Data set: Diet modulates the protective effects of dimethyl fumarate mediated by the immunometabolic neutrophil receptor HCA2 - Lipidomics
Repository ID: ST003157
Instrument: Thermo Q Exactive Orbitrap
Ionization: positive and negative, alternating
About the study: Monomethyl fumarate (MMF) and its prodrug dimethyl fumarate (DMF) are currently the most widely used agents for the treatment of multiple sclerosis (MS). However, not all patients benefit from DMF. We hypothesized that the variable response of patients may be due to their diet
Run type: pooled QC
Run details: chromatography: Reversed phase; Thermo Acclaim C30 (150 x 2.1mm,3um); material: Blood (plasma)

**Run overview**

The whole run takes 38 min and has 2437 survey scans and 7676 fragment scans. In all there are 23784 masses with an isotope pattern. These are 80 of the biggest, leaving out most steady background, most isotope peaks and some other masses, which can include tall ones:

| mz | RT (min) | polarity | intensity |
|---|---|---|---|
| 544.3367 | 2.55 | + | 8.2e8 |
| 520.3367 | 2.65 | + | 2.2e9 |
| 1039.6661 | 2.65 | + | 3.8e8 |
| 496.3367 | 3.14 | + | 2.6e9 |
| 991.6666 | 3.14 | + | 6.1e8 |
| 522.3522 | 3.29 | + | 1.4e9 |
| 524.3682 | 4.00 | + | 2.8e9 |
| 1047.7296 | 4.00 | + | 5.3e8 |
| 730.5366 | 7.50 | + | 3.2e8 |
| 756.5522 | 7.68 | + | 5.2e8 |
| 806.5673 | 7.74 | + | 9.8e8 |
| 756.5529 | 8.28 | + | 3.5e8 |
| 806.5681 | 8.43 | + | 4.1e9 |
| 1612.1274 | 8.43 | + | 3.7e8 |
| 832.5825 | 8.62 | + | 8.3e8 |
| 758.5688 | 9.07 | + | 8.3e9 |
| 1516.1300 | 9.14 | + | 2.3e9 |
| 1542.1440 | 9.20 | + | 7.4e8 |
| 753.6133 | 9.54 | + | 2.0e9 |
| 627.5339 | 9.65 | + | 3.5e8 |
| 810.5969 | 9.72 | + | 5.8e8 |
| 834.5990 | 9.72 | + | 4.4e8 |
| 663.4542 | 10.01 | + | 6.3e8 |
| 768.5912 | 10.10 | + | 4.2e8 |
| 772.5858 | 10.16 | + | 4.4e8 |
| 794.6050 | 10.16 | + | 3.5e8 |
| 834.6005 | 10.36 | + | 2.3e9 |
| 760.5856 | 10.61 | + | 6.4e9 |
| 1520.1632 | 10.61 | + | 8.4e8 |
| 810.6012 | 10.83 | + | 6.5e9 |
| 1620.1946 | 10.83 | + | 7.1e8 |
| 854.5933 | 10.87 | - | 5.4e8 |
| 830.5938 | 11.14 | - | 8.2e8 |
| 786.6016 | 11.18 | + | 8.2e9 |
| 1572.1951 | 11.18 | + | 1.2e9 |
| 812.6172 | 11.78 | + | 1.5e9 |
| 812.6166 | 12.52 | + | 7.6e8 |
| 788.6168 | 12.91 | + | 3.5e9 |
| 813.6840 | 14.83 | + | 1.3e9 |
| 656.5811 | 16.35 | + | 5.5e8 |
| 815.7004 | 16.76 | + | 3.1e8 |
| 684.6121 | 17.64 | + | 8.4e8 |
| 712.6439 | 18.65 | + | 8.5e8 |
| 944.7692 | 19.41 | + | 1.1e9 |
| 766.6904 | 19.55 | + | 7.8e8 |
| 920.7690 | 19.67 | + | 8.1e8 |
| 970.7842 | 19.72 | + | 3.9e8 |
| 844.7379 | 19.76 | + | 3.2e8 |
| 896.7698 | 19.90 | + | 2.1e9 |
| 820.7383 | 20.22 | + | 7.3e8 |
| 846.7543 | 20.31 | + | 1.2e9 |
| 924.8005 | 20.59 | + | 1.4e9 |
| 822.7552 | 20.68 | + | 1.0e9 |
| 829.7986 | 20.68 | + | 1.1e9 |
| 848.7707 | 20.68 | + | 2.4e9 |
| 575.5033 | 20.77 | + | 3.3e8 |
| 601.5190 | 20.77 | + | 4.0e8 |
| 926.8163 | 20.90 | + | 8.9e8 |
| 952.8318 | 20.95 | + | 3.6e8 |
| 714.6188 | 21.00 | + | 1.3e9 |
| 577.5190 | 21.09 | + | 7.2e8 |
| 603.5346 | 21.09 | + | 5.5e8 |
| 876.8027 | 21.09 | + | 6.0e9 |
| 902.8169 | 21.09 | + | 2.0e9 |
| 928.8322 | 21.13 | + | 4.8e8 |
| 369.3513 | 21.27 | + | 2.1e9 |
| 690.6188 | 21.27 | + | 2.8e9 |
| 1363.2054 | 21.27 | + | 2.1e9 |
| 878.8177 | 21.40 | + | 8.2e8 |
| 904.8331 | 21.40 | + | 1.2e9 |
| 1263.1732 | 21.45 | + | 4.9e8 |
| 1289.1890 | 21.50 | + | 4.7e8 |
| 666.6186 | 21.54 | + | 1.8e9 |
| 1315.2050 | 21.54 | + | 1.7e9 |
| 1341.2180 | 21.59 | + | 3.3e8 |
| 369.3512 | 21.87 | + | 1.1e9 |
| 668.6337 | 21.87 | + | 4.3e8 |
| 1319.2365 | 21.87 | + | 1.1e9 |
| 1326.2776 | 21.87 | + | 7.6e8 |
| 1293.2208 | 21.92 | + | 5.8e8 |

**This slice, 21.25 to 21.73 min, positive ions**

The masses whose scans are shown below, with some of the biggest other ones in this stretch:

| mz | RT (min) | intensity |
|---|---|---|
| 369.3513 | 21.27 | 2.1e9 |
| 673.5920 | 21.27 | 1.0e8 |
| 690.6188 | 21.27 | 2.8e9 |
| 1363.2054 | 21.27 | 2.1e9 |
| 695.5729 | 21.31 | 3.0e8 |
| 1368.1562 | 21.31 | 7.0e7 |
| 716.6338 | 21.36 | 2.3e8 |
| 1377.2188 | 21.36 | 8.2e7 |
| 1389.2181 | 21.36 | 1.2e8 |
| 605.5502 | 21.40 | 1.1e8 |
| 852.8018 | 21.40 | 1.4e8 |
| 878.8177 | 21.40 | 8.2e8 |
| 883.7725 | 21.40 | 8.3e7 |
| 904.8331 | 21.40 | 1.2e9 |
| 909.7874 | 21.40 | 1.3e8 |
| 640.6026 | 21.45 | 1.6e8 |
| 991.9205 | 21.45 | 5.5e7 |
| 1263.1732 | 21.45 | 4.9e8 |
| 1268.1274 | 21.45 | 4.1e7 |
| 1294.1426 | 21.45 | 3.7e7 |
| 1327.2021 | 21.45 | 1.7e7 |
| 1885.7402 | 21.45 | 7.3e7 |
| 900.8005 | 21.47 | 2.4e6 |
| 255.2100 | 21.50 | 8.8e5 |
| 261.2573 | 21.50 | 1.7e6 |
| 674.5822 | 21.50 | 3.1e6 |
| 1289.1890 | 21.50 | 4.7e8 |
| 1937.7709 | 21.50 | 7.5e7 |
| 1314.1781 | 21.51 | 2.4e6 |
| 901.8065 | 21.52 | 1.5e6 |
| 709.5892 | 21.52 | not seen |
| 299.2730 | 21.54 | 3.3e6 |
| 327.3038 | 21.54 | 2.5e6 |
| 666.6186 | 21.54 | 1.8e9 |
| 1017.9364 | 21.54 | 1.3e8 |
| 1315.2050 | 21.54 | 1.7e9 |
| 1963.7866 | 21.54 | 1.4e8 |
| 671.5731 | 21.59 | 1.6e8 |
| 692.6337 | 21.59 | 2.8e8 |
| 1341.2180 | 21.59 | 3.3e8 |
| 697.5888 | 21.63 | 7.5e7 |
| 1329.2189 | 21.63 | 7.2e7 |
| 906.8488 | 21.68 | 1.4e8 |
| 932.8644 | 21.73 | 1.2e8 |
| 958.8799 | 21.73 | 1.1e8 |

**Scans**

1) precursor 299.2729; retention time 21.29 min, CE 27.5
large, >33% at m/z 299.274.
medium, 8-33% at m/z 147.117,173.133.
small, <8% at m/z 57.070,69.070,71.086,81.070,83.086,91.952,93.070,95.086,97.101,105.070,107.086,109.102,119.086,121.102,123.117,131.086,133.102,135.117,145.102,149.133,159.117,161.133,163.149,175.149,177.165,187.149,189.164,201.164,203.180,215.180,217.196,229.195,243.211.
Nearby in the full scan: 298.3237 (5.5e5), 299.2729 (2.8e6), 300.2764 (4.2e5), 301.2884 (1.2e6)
Composition C22H35+; not identified further.
Peak formulas, by exact mass:
  299.274: C22H35+ (precursor)
  243.211: C18H27+ (C4H8 lost)
  229.195: C17H25+ (C5H10 lost)
  217.196: C16H25+ (C6H10 lost)
  215.180: C16H23+ (C6H12 lost)
  203.180: C15H23+ (C7H12 lost)
  201.164: C15H21+ (C7H14 lost)
  189.164: C14H21+ (C8H14 lost)
  187.149: C14H19+ (C8H16 lost)
  177.165: C13H21+ (C9H14 lost)
  175.149: C13H19+ (C9H16 lost)
  173.133: C13H17+ (C9H18 lost)
  163.149: C12H19+ (C10H16 lost)
  161.133: C12H17+ (C10H18 lost)
  159.117: C12H15+ (C10H20 lost)
  149.133: C11H17+ (C11H18 lost)
  147.117: C11H15+ (C11H20 lost)
  145.102: C11H13+ (C11H22 lost)
  135.117: C10H15+ (C12H20 lost)
  133.102: C10H13+ (C12H22 lost)
  131.086: C10H11+ (C12H24 lost)
  123.117: C9H15+ (C13H20 lost)
  121.102: C9H13+ (C13H22 lost)
  119.086: C9H11+ (C13H24 lost)
  109.102: C8H13+ (C14H22 lost)
  107.086: C8H11+ (C14H24 lost)
  105.070: C8H9+ (C14H26 lost)
  97.101: C7H13+
  95.086: C7H11+
  93.070: C7H9+
  83.086: C6H11+
  81.070: C6H9+
  71.086: C5H11+
  69.070: C5H9+
  57.070: C4H9+

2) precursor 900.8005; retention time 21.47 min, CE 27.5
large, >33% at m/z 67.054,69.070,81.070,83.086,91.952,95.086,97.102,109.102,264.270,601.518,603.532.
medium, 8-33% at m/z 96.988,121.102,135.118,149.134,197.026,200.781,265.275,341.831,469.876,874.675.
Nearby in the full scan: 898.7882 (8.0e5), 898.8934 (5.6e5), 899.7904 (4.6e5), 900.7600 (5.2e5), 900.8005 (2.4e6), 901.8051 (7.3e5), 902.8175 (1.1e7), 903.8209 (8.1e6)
Composition C57H106NO6+; not identified further. Likely class: Glycerolipids.
Peak formulas, by exact mass:
  603.532: C39H71O4+
  601.518: C39H69O4+
  264.270: C18H34N+
  149.134: C11H17+
  135.118: C10H15+
  121.102: C9H13+
  109.102: C8H13+
  97.102: C7H13+
  95.086: C7H11+
  83.086: C6H11+
  81.070: C6H9+
  69.070: C5H9+
  67.054: C5H7+

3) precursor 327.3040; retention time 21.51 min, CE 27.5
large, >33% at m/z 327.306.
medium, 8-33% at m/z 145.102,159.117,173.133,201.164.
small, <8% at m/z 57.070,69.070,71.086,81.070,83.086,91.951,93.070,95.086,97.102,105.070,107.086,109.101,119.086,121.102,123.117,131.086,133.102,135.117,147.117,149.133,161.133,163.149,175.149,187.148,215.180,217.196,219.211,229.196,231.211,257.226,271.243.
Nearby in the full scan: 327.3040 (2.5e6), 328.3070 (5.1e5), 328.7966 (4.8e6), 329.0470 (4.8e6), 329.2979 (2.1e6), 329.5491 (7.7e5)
Ion formula probably C24H39+.
Peak formulas, by exact mass:
  327.306: C24H39+ (precursor)
  271.243: C20H31+ (C4H8 lost)
  257.226: C19H29+ (C5H10 lost)
  231.211: C17H27+ (C7H12 lost)
  229.196: C17H25+ (C7H14 lost)
  219.211: C16H27+ (C8H12 lost)
  217.196: C16H25+ (C8H14 lost)
  215.180: C16H23+ (C8H16 lost)
  201.164: C15H21+ (C9H18 lost)
  187.148: C14H19+ (C10H20 lost)
  175.149: C13H19+ (C11H20 lost)
  173.133: C13H17+ (C11H22 lost)
  163.149: C12H19+ (C12H20 lost)
  161.133: C12H17+ (C12H22 lost)
  159.117: C12H15+ (C12H24 lost)
  149.133: C11H17+ (C13H22 lost)
  147.117: C11H15+ (C13H24 lost)
  145.102: C11H13+ (C13H26 lost)
  135.117: C10H15+ (C14H24 lost)
  133.102: C10H13+ (C14H26 lost)
  131.086: C10H11+ (C14H28 lost)
  123.117: C9H15+
  121.102: C9H13+
  119.086: C9H11+
  109.101: C8H13+
  107.086: C8H11+
  105.070: C8H9+
  97.102: C7H13+
  95.086: C7H11+
  93.070: C7H9+
  83.086: C6H11+
  81.070: C6H9+
  71.086: C5H11+
  69.070: C5H9+
  57.070: C4H9+

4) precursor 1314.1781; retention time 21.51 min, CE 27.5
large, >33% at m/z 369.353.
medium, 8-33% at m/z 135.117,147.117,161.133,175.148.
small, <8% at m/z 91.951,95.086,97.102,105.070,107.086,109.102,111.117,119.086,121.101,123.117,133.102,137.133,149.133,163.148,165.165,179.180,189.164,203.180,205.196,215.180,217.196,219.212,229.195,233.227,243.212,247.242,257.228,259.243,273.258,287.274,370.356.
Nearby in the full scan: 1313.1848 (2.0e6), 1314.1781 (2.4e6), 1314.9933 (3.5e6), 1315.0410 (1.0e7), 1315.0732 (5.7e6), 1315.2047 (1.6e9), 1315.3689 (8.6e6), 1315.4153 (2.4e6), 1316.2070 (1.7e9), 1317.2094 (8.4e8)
Fragments with one fitting formula: 161.133 C12H17+, 149.133 C11H17+, 147.117 C11H15+, 135.117 C10H15+, 109.102 C8H13+, 95.086 C7H11+. No formula scored well. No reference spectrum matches.

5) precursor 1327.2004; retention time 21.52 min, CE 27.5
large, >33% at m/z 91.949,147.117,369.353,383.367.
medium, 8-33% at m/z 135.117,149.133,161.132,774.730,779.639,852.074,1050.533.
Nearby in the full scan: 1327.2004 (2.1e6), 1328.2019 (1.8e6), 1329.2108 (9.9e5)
Fragments with one fitting formula: 147.117 C11H15+, 135.117 C10H15+. No formula scored well. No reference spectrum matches.

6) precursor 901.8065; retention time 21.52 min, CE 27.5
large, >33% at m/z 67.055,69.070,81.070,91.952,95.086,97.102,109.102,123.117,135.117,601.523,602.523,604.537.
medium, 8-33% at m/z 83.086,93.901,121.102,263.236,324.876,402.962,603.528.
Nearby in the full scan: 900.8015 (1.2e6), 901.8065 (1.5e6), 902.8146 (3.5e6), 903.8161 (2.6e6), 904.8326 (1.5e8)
Composition C57H106NO6+; not identified further. What was isolated is the M+1 isotope of that ion.

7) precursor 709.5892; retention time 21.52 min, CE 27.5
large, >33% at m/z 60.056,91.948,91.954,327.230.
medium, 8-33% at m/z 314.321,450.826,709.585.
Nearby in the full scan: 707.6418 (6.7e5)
Composition C48H78NaO2+; not identified further. This ion alone may not settle the call. Some main peaks are unassigned, so the spectrum may be mixed.

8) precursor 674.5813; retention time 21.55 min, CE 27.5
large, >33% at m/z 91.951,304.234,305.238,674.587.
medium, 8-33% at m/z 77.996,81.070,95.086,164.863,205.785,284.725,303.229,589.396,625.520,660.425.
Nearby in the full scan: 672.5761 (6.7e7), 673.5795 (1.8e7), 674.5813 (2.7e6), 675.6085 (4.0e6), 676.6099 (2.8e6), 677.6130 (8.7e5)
Fragments with one fitting formula: 95.086 C7H11+, 81.070 C6H9+. No formula scored well. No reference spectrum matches.

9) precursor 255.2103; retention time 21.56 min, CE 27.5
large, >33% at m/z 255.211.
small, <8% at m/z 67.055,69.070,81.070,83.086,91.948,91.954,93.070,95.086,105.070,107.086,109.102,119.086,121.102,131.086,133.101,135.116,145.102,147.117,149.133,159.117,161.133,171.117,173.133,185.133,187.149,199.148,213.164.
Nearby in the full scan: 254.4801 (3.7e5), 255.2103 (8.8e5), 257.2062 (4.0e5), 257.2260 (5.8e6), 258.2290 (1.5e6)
Composition C19H27+; not identified further. Likely class: Steroids and steroid derivatives.
Structure candidates for C19H30O2 [M+H-2H2O]+, most likely first:
  CC12C=CCC1C1C(O)CC3CC(O)CCC3(C)C1CC2, p=10%
  none of these, p=90%
Peak formulas, by exact mass:
  255.211: C19H27+ (precursor)
  213.164: C16H21+ (C3H6 lost)
  199.148: C15H19+ (C4H8 lost)
  187.149: C14H19+ (C5H8 lost)
  185.133: C14H17+ (C5H10 lost)
  173.133: C13H17+ (C6H10 lost)
  171.117: C13H15+ (C6H12 lost)
  161.133: C12H17+ (C7H10 lost)
  159.117: C12H15+ (C7H12 lost)
  149.133: C11H17+ (C8H10 lost)
  147.117: C11H15+ (C8H12 lost)
  145.102: C11H13+ (C8H14 lost)
  135.116: C10H15+ (C9H12 lost)
  133.101: C10H13+ (C9H14 lost)
  131.086: C10H11+ (C9H16 lost)
  121.102: C9H13+ (C10H14 lost)
  119.086: C9H11+ (C10H16 lost)
  109.102: C8H13+ (C11H14 lost)
  107.086: C8H11+ (C11H16 lost)
  105.070: C8H9+ (C11H18 lost)
  95.086: C7H11+ (C12H16 lost)
  93.070: C7H9+ (C12H18 lost)
  83.086: C6H11+ (C13H16 lost)
  81.070: C6H9+ (C13H18 lost)
  69.070: C5H9+ (C14H18 lost)
  67.055: C5H7+ (C14H20 lost)

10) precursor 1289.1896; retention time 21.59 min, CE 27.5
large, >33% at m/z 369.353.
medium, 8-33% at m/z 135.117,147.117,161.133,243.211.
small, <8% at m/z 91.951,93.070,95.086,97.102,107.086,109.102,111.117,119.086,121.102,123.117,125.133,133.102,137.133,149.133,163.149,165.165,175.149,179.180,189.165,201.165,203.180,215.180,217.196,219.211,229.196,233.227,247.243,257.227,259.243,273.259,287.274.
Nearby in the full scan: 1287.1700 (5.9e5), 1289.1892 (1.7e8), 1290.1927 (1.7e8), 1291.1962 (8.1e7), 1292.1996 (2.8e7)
Fragments with one fitting formula: 161.133 C12H17+, 149.133 C11H17+, 147.117 C11H15+, 135.117 C10H15+, 109.102 C8H13+, 95.086 C7H11+. No formula scored well. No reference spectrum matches.

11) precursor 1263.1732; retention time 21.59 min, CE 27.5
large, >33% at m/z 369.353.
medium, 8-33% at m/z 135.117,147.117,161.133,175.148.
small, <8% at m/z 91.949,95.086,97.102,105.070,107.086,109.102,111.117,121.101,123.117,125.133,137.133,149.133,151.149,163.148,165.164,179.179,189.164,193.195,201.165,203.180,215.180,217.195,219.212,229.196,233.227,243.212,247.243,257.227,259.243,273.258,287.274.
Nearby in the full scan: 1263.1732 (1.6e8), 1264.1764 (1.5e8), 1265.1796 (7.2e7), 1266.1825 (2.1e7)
Lipid CE 16:1 (C43H74O2, [2M+NH4]+); chains and positions are not fixed. This ion alone may not settle the call.
Peak formulas, by exact mass:
  369.353: C27H45+
  287.274: C21H35+
  259.243: C19H31+
  257.227: C19H29+
  243.212: C18H27+
  233.227: C17H29+
  229.196: C17H25+
  215.180: C16H23+
  203.180: C15H23+
  189.164: C14H21+
  175.148: C13H19+
  161.133: C12H17+
  149.133: C11H17+
  147.117: C11H15+
  135.117: C10H15+
  109.102: C8H13+
  95.086: C7H11+

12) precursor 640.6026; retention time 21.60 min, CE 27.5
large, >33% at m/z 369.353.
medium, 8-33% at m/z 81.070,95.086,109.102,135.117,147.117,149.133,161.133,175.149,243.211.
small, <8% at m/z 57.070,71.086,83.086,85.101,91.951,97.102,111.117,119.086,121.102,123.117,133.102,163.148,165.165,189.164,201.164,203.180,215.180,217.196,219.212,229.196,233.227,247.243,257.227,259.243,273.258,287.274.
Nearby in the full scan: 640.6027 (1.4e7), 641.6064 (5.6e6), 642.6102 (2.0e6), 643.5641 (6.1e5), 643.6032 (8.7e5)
Elutes with scan 11, and together they fit one molecule, C43H74O2, as [2M+NH4]+ there and [M+NH4]+ here. Fragments are those of a cholesteryl ester. Mass fits CE 16:1, C43H74O2, as [M+NH4]+.
Peak formulas, by exact mass:
  369.353: C27H45+
  287.274: C21H35+
  273.258: C20H33+
  259.243: C19H31+
  257.227: C19H29+
  247.243: C18H31+
  243.211: C18H27+
  233.227: C17H29+
  229.196: C17H25+
  215.180: C16H23+
  203.180: C15H23+
  189.164: C14H21+
  175.149: C13H19+
  161.133: C12H17+
  149.133: C11H17+
  147.117: C11H15+
  135.117: C10H15+
  133.102: C10H13+
  123.117: C9H15+
  121.102: C9H13+
  111.117: C8H15+
  109.102: C8H13+
  97.102: C7H13+
  95.086: C7H11+
  83.086: C6H11+
  81.070: C6H9+
  71.086: C5H11+
  57.070: C4H9+

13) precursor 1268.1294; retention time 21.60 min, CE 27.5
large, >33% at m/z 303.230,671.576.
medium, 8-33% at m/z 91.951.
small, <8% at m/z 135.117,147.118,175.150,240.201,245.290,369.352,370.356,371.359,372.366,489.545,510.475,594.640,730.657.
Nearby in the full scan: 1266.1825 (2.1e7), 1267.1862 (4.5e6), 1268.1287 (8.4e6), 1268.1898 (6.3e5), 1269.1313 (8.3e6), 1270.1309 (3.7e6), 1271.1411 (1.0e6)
Elutes with scan 11, and the two masses fit one molecule, C43H74O2, as [2M+NH4]+ there and [2M+Na]+ here. The ion is then C86H148NaO4+.

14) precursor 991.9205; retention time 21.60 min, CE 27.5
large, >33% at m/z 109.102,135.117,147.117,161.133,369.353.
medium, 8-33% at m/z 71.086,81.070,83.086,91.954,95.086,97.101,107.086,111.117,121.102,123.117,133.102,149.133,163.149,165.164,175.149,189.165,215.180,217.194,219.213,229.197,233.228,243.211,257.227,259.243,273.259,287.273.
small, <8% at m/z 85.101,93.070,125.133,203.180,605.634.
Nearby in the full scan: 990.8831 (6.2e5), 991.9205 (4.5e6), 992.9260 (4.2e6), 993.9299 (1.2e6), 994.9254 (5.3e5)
Fragments with one fitting formula: 165.164 C12H21+, 163.149 C12H19+, 161.133 C12H17+, 149.133 C11H17+, 147.117 C11H15+, 135.117 C10H15+, 133.102 C10H13+, 125.133 C9H17+, 123.117 C9H15+, 121.102 C9H13+, 111.117 C8H15+, 109.102 C8H13+, 107.086 C8H11+, 97.101 C7H13+, 95.086 C7H11+, 93.070 C7H9+, 85.101 C6H13+, 83.086 C6H11+, 81.070 C6H9+, 71.086 C5H11+. No formula scored well. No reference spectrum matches.

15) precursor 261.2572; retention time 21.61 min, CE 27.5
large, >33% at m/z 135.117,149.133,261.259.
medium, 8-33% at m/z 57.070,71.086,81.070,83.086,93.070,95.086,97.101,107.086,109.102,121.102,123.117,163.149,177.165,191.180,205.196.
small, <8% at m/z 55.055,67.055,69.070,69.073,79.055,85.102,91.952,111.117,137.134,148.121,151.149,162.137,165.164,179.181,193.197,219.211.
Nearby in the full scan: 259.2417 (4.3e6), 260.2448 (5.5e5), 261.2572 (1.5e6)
Composition C19H33+; not identified further. Likely class: Unsaturated hydrocarbons.
Peak formulas, by exact mass:
  261.259: C19H33+ (precursor)
  205.196: C15H25+ (C4H8 lost)
  193.197: C14H25+ (C5H8 lost)
  191.180: C14H23+ (C5H10 lost)
  177.165: C13H21+ (C6H12 lost)
  165.164: C12H21+ (C7H12 lost)
  163.149: C12H19+ (C7H14 lost)
  151.149: C11H19+ (C8H14 lost)
  149.133: C11H17+ (C8H16 lost)
  137.134: C10H17+ (C9H16 lost)
  135.117: C10H15+ (C9H18 lost)
  123.117: C9H15+ (C10H18 lost)
  121.102: C9H13+ (C10H20 lost)
  111.117: C8H15+ (C11H18 lost)
  109.102: C8H13+ (C11H20 lost)
  107.086: C8H11+ (C11H22 lost)
  97.101: C7H13+ (C12H20 lost)
  95.086: C7H11+ (C12H22 lost)
  93.070: C7H9+ (C12H24 lost)
  85.102: C6H13+ (C13H20 lost)
  83.086: C6H11+ (C13H22 lost)
  81.070: C6H9+ (C13H24 lost)
  79.055: C6H7+ (C13H26 lost)
  71.086: C5H11+ (C14H22 lost)
  69.070: C5H9+ (C14H24 lost)
  67.055: C5H7+ (C14H26 lost)
  57.070: C4H9+
  55.055: C4H7+

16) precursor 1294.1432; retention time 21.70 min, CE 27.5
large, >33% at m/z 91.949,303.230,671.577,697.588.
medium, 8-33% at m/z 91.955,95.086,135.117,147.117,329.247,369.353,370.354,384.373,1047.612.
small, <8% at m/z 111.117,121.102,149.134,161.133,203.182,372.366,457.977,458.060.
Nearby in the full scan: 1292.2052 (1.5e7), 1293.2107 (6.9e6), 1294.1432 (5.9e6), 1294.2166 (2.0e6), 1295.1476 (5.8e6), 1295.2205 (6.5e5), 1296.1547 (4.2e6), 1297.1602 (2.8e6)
Fragments with one fitting formula: 149.134 C11H17+, 147.117 C11H15+, 135.117 C10H15+, 121.102 C9H13+, 111.117 C8H15+, 95.086 C7H11+. No formula scored well. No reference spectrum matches.

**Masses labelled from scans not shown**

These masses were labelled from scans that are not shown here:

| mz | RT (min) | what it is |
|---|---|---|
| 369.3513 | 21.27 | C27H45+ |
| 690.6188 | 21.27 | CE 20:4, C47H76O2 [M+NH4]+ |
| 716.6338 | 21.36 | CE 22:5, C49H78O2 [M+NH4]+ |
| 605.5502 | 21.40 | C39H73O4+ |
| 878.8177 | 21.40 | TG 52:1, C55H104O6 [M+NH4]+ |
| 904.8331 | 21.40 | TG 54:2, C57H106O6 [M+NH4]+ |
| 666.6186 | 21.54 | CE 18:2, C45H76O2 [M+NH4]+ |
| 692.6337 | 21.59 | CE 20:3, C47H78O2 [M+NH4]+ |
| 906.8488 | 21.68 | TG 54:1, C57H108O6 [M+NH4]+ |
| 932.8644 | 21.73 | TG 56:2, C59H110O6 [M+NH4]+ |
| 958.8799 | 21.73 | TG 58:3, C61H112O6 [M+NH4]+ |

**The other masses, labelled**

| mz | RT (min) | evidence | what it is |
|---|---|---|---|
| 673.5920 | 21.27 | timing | probably [M+H]+ of the molecule that gives 690.6188 (CE 20:4) |
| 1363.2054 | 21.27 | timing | probably [2M+NH4]+ of the molecule that gives 690.6188 (CE 20:4) |
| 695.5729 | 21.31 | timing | probably [M+Na]+ of the molecule that gives 690.6188 (CE 20:4) |
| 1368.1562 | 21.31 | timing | probably [2M+Na]+ of the molecule that gives 690.6188 (CE 20:4) |
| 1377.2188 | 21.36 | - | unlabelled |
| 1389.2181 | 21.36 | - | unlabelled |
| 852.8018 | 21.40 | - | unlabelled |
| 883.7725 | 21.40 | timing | probably [M+Na]+ of the molecule that gives 878.8177 (TG 52:1) |
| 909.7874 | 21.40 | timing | probably [M+Na]+ of the molecule that gives 904.8331 (TG 54:2) |
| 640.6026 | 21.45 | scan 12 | CE 16:1, C43H74O2 [M+NH4]+ |
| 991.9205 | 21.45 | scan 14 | unlabelled |
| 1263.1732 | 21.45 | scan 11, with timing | probably [2M+NH4]+ of the molecule that gives 640.6026 (CE 16:1) |
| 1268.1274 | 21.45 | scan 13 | probably C86H148NaO4+ (the spectrum may be mixed) |
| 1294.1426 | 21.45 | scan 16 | unlabelled |
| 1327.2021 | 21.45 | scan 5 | unlabelled |
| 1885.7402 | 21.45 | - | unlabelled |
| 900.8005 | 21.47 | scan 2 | C57H106NO6+ |
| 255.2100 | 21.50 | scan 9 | C19H27+ |
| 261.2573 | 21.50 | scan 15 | C19H33+ |
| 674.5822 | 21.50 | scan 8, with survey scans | probably an isotope peak of 671.5731 |
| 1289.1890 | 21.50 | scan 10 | unlabelled |
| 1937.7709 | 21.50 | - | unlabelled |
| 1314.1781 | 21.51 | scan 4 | unlabelled |
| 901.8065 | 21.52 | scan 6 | perhaps an isotope peak of C57H106NO6+ |
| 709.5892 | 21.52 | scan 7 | probably C48H78NaO2+ (the spectrum may be mixed) (not in the survey scan, so doubtful) |
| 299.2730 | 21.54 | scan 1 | C22H35+ |
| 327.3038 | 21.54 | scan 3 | tentatively C24H39+ |
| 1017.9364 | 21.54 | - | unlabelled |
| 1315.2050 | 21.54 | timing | probably [2M+NH4]+ of the molecule that gives 666.6186 (CE 18:2) |
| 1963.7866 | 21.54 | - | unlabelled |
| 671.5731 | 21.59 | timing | probably [M+Na]+ of the molecule that gives 666.6186 (CE 18:2) |
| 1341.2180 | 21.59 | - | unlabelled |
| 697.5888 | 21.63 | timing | probably [M+Na]+ of the molecule that gives 692.6337 (CE 20:3) |
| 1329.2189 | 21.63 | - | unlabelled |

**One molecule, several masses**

- At 21.27 min, 5 masses probably come from one molecule, CE 20:4 (C47H76O2): 690.6188 [M+NH4]+, 673.5920 [M+H]+, 695.5729 [M+Na]+, 1368.1562 [2M+Na]+ and 1363.2054 [2M+NH4]+.
- At 21.40 min, 2 masses probably come from one molecule, TG 54:2 (C57H106O6): 904.8331 [M+NH4]+ and 909.7874 [M+Na]+.
- At 21.40 min, 2 masses probably come from one molecule, TG 52:1 (C55H104O6): 878.8177 [M+NH4]+ and 883.7725 [M+Na]+.
- At 21.45 min, 2 masses probably come from one molecule, CE 16:1 (C43H74O2): 640.6026 [M+NH4]+ and 1263.1732 [2M+NH4]+.
- At 21.54 min, 3 masses probably come from one molecule, CE 18:2 (C45H76O2): 666.6186 [M+NH4]+, 671.5731 [M+Na]+ and 1315.2050 [2M+NH4]+.
- At 21.59 min, 2 masses probably come from one molecule, CE 20:3 (C47H78O2): 692.6337 [M+NH4]+ and 697.5888 [M+Na]+.